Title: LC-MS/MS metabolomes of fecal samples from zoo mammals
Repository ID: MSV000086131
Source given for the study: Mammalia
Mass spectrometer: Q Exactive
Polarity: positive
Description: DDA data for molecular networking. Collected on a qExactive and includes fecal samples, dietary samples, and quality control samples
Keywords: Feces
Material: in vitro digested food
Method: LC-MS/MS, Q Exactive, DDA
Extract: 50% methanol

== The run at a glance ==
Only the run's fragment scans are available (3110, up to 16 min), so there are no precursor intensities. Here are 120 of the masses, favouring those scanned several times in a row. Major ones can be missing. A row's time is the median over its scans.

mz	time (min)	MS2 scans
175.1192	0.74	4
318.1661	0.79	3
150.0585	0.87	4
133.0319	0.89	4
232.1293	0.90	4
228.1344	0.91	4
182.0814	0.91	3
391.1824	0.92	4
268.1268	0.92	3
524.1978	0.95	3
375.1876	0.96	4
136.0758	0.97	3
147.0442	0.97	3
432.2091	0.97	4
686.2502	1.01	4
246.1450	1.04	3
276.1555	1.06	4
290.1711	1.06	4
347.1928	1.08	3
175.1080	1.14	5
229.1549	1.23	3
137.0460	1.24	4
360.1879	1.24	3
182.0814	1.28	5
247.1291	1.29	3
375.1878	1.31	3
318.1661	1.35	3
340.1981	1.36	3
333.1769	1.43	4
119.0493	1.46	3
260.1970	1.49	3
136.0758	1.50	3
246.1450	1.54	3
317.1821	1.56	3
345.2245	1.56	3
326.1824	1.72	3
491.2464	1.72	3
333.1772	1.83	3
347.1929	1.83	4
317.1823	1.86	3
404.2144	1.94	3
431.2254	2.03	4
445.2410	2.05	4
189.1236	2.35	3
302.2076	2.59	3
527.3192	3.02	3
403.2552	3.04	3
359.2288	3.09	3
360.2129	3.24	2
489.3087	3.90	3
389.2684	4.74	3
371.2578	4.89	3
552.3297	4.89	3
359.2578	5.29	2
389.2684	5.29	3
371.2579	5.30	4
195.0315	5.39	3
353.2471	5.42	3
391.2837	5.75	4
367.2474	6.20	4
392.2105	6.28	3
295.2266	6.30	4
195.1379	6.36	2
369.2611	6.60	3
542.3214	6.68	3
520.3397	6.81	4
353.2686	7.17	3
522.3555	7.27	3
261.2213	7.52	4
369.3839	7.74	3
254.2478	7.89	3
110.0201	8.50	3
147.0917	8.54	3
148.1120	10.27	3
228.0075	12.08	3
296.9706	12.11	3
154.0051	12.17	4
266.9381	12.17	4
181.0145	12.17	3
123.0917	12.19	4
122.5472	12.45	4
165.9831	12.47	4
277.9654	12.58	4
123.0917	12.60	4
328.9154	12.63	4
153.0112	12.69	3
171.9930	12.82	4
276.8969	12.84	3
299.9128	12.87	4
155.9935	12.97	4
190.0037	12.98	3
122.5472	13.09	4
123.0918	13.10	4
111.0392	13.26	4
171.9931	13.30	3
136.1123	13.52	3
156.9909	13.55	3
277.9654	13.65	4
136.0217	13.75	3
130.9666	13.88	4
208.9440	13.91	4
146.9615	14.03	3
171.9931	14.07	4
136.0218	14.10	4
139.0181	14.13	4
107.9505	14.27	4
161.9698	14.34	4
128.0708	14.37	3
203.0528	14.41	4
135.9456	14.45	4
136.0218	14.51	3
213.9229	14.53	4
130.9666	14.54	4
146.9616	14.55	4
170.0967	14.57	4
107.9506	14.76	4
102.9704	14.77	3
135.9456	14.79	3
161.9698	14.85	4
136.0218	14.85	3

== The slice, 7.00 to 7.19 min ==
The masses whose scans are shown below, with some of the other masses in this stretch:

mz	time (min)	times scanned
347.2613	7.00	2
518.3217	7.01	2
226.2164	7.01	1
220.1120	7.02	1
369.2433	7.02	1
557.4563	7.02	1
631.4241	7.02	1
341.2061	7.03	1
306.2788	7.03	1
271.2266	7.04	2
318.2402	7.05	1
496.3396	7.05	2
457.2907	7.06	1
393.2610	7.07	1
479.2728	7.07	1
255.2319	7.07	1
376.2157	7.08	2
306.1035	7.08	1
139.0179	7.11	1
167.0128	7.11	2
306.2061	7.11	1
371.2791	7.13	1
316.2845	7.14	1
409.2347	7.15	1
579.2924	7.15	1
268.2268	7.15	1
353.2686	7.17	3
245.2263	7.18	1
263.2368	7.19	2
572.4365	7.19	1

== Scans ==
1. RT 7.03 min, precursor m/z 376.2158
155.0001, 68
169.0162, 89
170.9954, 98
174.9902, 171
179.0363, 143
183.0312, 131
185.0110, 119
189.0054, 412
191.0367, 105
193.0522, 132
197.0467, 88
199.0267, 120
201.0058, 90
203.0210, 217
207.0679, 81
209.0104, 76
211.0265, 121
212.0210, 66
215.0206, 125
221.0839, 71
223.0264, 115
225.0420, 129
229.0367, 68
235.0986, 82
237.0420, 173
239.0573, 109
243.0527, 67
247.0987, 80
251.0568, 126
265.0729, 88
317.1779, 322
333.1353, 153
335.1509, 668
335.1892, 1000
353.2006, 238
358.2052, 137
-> Reads as calcium adduct ion (CaC17H37N2O2Cl+). (p = 0.62)

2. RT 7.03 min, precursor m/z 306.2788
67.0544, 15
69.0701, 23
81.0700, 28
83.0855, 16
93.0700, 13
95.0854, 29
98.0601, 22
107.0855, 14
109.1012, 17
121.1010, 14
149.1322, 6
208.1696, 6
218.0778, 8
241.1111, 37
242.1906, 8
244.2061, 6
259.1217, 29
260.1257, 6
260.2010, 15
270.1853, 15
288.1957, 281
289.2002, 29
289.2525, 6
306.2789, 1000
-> Fragments: 95.0854 C7H11+, 81.0700 C6H9+, 69.0701 C5H9+. Ion formula probably C20H36NO+.

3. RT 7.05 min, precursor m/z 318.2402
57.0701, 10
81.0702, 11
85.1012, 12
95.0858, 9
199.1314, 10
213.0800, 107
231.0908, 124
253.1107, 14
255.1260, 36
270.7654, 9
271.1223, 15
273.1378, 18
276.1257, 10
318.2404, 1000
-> The ion is C18H33NNaO2+. Another ion of the same compound would help confirm this.

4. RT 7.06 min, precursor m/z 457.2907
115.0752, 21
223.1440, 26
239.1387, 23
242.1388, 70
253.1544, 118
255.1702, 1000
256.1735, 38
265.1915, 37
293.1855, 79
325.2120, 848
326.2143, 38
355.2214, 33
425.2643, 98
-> Fragments: 325.2120 C17H29N2O4+, 255.1702 C13H23N2O3+, 253.1544 C13H21N2O3+. C23H41N2O7+; most likely C23H40N2O7 as [M+H]+. No structure assigned. (p = 0.85)

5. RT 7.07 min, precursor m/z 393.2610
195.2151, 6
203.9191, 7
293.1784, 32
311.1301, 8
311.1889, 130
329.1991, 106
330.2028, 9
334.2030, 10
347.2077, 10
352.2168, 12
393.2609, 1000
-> The ion is C21H38NaO5+. Another ion of the same compound would help confirm this.

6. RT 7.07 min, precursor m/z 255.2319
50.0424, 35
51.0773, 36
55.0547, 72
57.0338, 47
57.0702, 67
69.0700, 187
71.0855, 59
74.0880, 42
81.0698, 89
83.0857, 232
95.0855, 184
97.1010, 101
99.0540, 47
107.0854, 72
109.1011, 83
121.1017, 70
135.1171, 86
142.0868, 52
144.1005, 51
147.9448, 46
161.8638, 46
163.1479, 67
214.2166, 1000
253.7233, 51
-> The ion is C16H31O2+.

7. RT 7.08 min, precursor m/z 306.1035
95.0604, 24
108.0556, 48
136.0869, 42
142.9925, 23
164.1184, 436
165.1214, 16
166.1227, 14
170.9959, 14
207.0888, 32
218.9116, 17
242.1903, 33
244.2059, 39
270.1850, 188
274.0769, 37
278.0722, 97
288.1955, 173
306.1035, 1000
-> Fragments: 278.0722 C9H17N3O3PS+, 207.0888 C7H16N2O3P+, 164.1184 C9H14N3+, 136.0869 C7H10N3+, 108.0556 C5H6N3+, 95.0604 C5H7N2+. Best structure, with high confidence: CCN(CC)c1nc(C)cc(OP(=S)(OC)OC)n1 (C11H20N3O3PS, [M+H]+). (p = 0.94).
Chance of each structure for C11H20N3O3PS [M+H]+: CCN(CC)c1nc(C)cc(OP(=S)(OC)OC)n1 94% | other 6%

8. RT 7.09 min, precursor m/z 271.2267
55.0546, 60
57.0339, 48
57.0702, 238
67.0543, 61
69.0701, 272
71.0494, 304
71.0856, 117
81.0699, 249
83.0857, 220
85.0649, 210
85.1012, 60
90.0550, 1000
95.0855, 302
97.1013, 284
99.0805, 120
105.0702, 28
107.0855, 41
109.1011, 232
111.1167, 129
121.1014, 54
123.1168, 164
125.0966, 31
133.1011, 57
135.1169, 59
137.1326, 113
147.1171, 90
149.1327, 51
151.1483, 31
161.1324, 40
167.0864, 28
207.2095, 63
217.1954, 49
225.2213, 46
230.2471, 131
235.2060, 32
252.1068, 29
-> Assigned product ions: 95.0855 C7H11+, 71.0494 C4H7O+. Ion formula probably C16H31O3+. (p = 0.82)

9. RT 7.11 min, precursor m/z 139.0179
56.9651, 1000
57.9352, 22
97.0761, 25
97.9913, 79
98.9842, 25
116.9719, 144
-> Reads as inorganic or metal-containing ion. (p = 0.80)

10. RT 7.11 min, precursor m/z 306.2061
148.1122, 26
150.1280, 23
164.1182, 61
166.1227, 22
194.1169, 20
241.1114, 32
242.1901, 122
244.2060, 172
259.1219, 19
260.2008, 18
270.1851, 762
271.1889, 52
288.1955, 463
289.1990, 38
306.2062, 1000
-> Fragments: 288.1955 C18H26NO2+, 270.1851 C18H24NO+, 244.2060 C17H26N+, 242.1901 C17H24N+. C18H28NO3+; most likely C18H27NO3 as [M+H]+. No structure assigned. (p = 0.91).
Chance of each structure for C18H27NO3 [M+H]+: C=C1NC2(C(O)C3(C)C=CCCC3)C(=O)OC2(C)C1CCC 14% | CCCCCC(O)C=CCNC(Cc1ccccc1)C(=O)O 7% | CNCCC1(C)C2CCC(C)C13CC(C=O)C(C(=O)O)=C3C2 5% | other 74%

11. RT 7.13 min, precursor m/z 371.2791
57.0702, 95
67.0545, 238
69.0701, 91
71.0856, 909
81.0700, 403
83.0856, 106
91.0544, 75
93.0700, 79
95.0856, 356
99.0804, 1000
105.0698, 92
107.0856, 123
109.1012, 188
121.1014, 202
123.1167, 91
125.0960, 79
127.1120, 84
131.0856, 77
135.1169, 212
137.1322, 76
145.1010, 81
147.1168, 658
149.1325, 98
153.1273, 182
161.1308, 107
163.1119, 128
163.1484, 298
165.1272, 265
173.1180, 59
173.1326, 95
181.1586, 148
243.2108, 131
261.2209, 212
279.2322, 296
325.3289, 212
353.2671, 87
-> Tentatively the lipid MG 18:2;O (C21H38O5, [M+H]+). (p = 0.69)

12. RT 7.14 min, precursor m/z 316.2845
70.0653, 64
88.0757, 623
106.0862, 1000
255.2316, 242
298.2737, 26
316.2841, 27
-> Assigned product ions: 106.0862 C4H12NO2+, 88.0757 C4H10NO+. C18H38NO3+; most likely C18H37NO3 as [M+H]+. No structure assigned. (p = 1.00) Class: Fatty Acyls.

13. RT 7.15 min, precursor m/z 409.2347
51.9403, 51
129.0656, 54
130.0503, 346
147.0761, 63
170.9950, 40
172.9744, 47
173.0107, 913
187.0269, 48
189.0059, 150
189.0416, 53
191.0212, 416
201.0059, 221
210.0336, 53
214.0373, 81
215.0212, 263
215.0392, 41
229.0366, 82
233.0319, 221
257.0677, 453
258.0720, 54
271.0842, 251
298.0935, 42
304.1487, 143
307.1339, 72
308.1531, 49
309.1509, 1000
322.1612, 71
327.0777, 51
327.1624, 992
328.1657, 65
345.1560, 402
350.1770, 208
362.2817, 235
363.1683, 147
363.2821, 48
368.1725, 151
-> Comes out with scan 11, and the two masses fit one molecule, C21H38O5, as [M+H]+ there and [M+K]+ here. That would make the ion C21H38KO5+.

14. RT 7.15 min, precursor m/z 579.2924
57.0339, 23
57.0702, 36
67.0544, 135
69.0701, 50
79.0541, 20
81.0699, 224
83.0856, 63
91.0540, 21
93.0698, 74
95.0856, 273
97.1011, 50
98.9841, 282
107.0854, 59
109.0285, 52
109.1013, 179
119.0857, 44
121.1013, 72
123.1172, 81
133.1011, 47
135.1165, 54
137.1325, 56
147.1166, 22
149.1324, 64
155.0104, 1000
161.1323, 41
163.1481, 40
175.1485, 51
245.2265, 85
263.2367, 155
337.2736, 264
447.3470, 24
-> Peaks explained: 155.0104 C3H8O5P+, 98.9841 H4O4P+, 95.0856 C7H11+. Ion formula probably C27H48O11P+. (p = 0.81) Class: Glycerophospholipids.

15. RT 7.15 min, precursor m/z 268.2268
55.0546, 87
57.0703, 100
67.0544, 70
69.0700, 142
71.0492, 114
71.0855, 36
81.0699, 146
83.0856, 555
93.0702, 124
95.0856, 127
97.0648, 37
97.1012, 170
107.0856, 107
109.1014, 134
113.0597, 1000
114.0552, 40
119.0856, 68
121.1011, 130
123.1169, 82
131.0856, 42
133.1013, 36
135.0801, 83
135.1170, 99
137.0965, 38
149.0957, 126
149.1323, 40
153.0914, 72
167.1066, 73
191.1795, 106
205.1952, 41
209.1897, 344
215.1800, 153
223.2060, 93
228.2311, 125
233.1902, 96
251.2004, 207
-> Assigned ions: 251.2004 C16H27O2+, 215.1800 C16H23+, 209.1897 C14H25O+, 113.0597 C6H9O2+, 97.1012 C7H13+, 83.0856 C6H11+. The ion is C16H30NO2+. (p = 0.96)

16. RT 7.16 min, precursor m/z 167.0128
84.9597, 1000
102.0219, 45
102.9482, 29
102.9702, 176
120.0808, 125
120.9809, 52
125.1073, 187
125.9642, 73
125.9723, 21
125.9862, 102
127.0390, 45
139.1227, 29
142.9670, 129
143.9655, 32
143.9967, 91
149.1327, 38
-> Reads as inorganic or metal-containing ion. This scan alone may not settle the call. (p = 0.78)

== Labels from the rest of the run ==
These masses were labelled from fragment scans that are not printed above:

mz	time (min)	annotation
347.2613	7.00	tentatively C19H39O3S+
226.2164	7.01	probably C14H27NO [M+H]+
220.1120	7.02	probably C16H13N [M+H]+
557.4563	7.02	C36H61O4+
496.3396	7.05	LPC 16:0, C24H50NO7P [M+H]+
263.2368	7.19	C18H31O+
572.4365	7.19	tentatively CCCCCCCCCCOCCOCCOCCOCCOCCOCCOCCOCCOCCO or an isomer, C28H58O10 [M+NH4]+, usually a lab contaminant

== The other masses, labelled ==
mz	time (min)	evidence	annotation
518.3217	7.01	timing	probably [M+Na]+ of the molecule that gives 496.3396 (LPC 16:0)
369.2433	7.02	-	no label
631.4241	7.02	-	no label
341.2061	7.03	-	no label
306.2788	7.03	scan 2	tentatively C20H36NO+
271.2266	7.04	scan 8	tentatively C16H31O3+
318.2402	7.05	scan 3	probably C18H33NNaO2+
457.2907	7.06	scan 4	probably C23H40N2O7 [M+H]+
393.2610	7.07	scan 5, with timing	probably [M+Na]+ of the molecule that gives 371.2791 (tentatively MG 18:2;O)
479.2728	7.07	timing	probably [M+Na]+ of the molecule that gives 457.2907 (C23H40N2O7)
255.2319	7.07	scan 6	probably C16H31O2+
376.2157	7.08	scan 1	probably a calcium adduct ion
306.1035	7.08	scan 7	CCN(CC)c1nc(C)cc(OP(=S)(OC)OC)n1, C11H20N3O3PS [M+H]+
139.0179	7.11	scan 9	probably an inorganic or metal-containing ion
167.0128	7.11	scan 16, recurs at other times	probably an inorganic or metal-containing ion (perhaps background, or a peak's tail)
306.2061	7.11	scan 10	probably C18H27NO3 [M+H]+
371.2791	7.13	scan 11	tentatively MG 18:2;O, C21H38O5 [M+H]+
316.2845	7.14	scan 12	probably C18H37NO3 [M+H]+
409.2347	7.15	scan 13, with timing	probably [M+K]+ of the molecule that gives 371.2791 (tentatively MG 18:2;O)
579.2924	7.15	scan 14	tentatively C27H48O11P+
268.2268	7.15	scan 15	C16H30NO2+
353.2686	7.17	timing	probably [M+H-H2O]+ of the molecule that gives 371.2791 (tentatively MG 18:2;O)
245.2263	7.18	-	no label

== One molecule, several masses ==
- At 7.05 min, 2 masses probably come from one molecule, LPC 16:0 (C24H50NO7P): 496.3396 [M+H]+ and 518.3217 [M+Na]+.
- At 7.06 min, 2 masses probably come from one molecule, C23H40N2O7: 457.2907 [M+H]+ and 479.2728 [M+Na]+.
- At 7.13 min, 4 masses probably come from one molecule, tentatively MG 18:2;O (C21H38O5): 371.2791 [M+H]+, 393.2610 [M+Na]+, 409.2347 [M+K]+ and 353.2686 [M+H-H2O]+.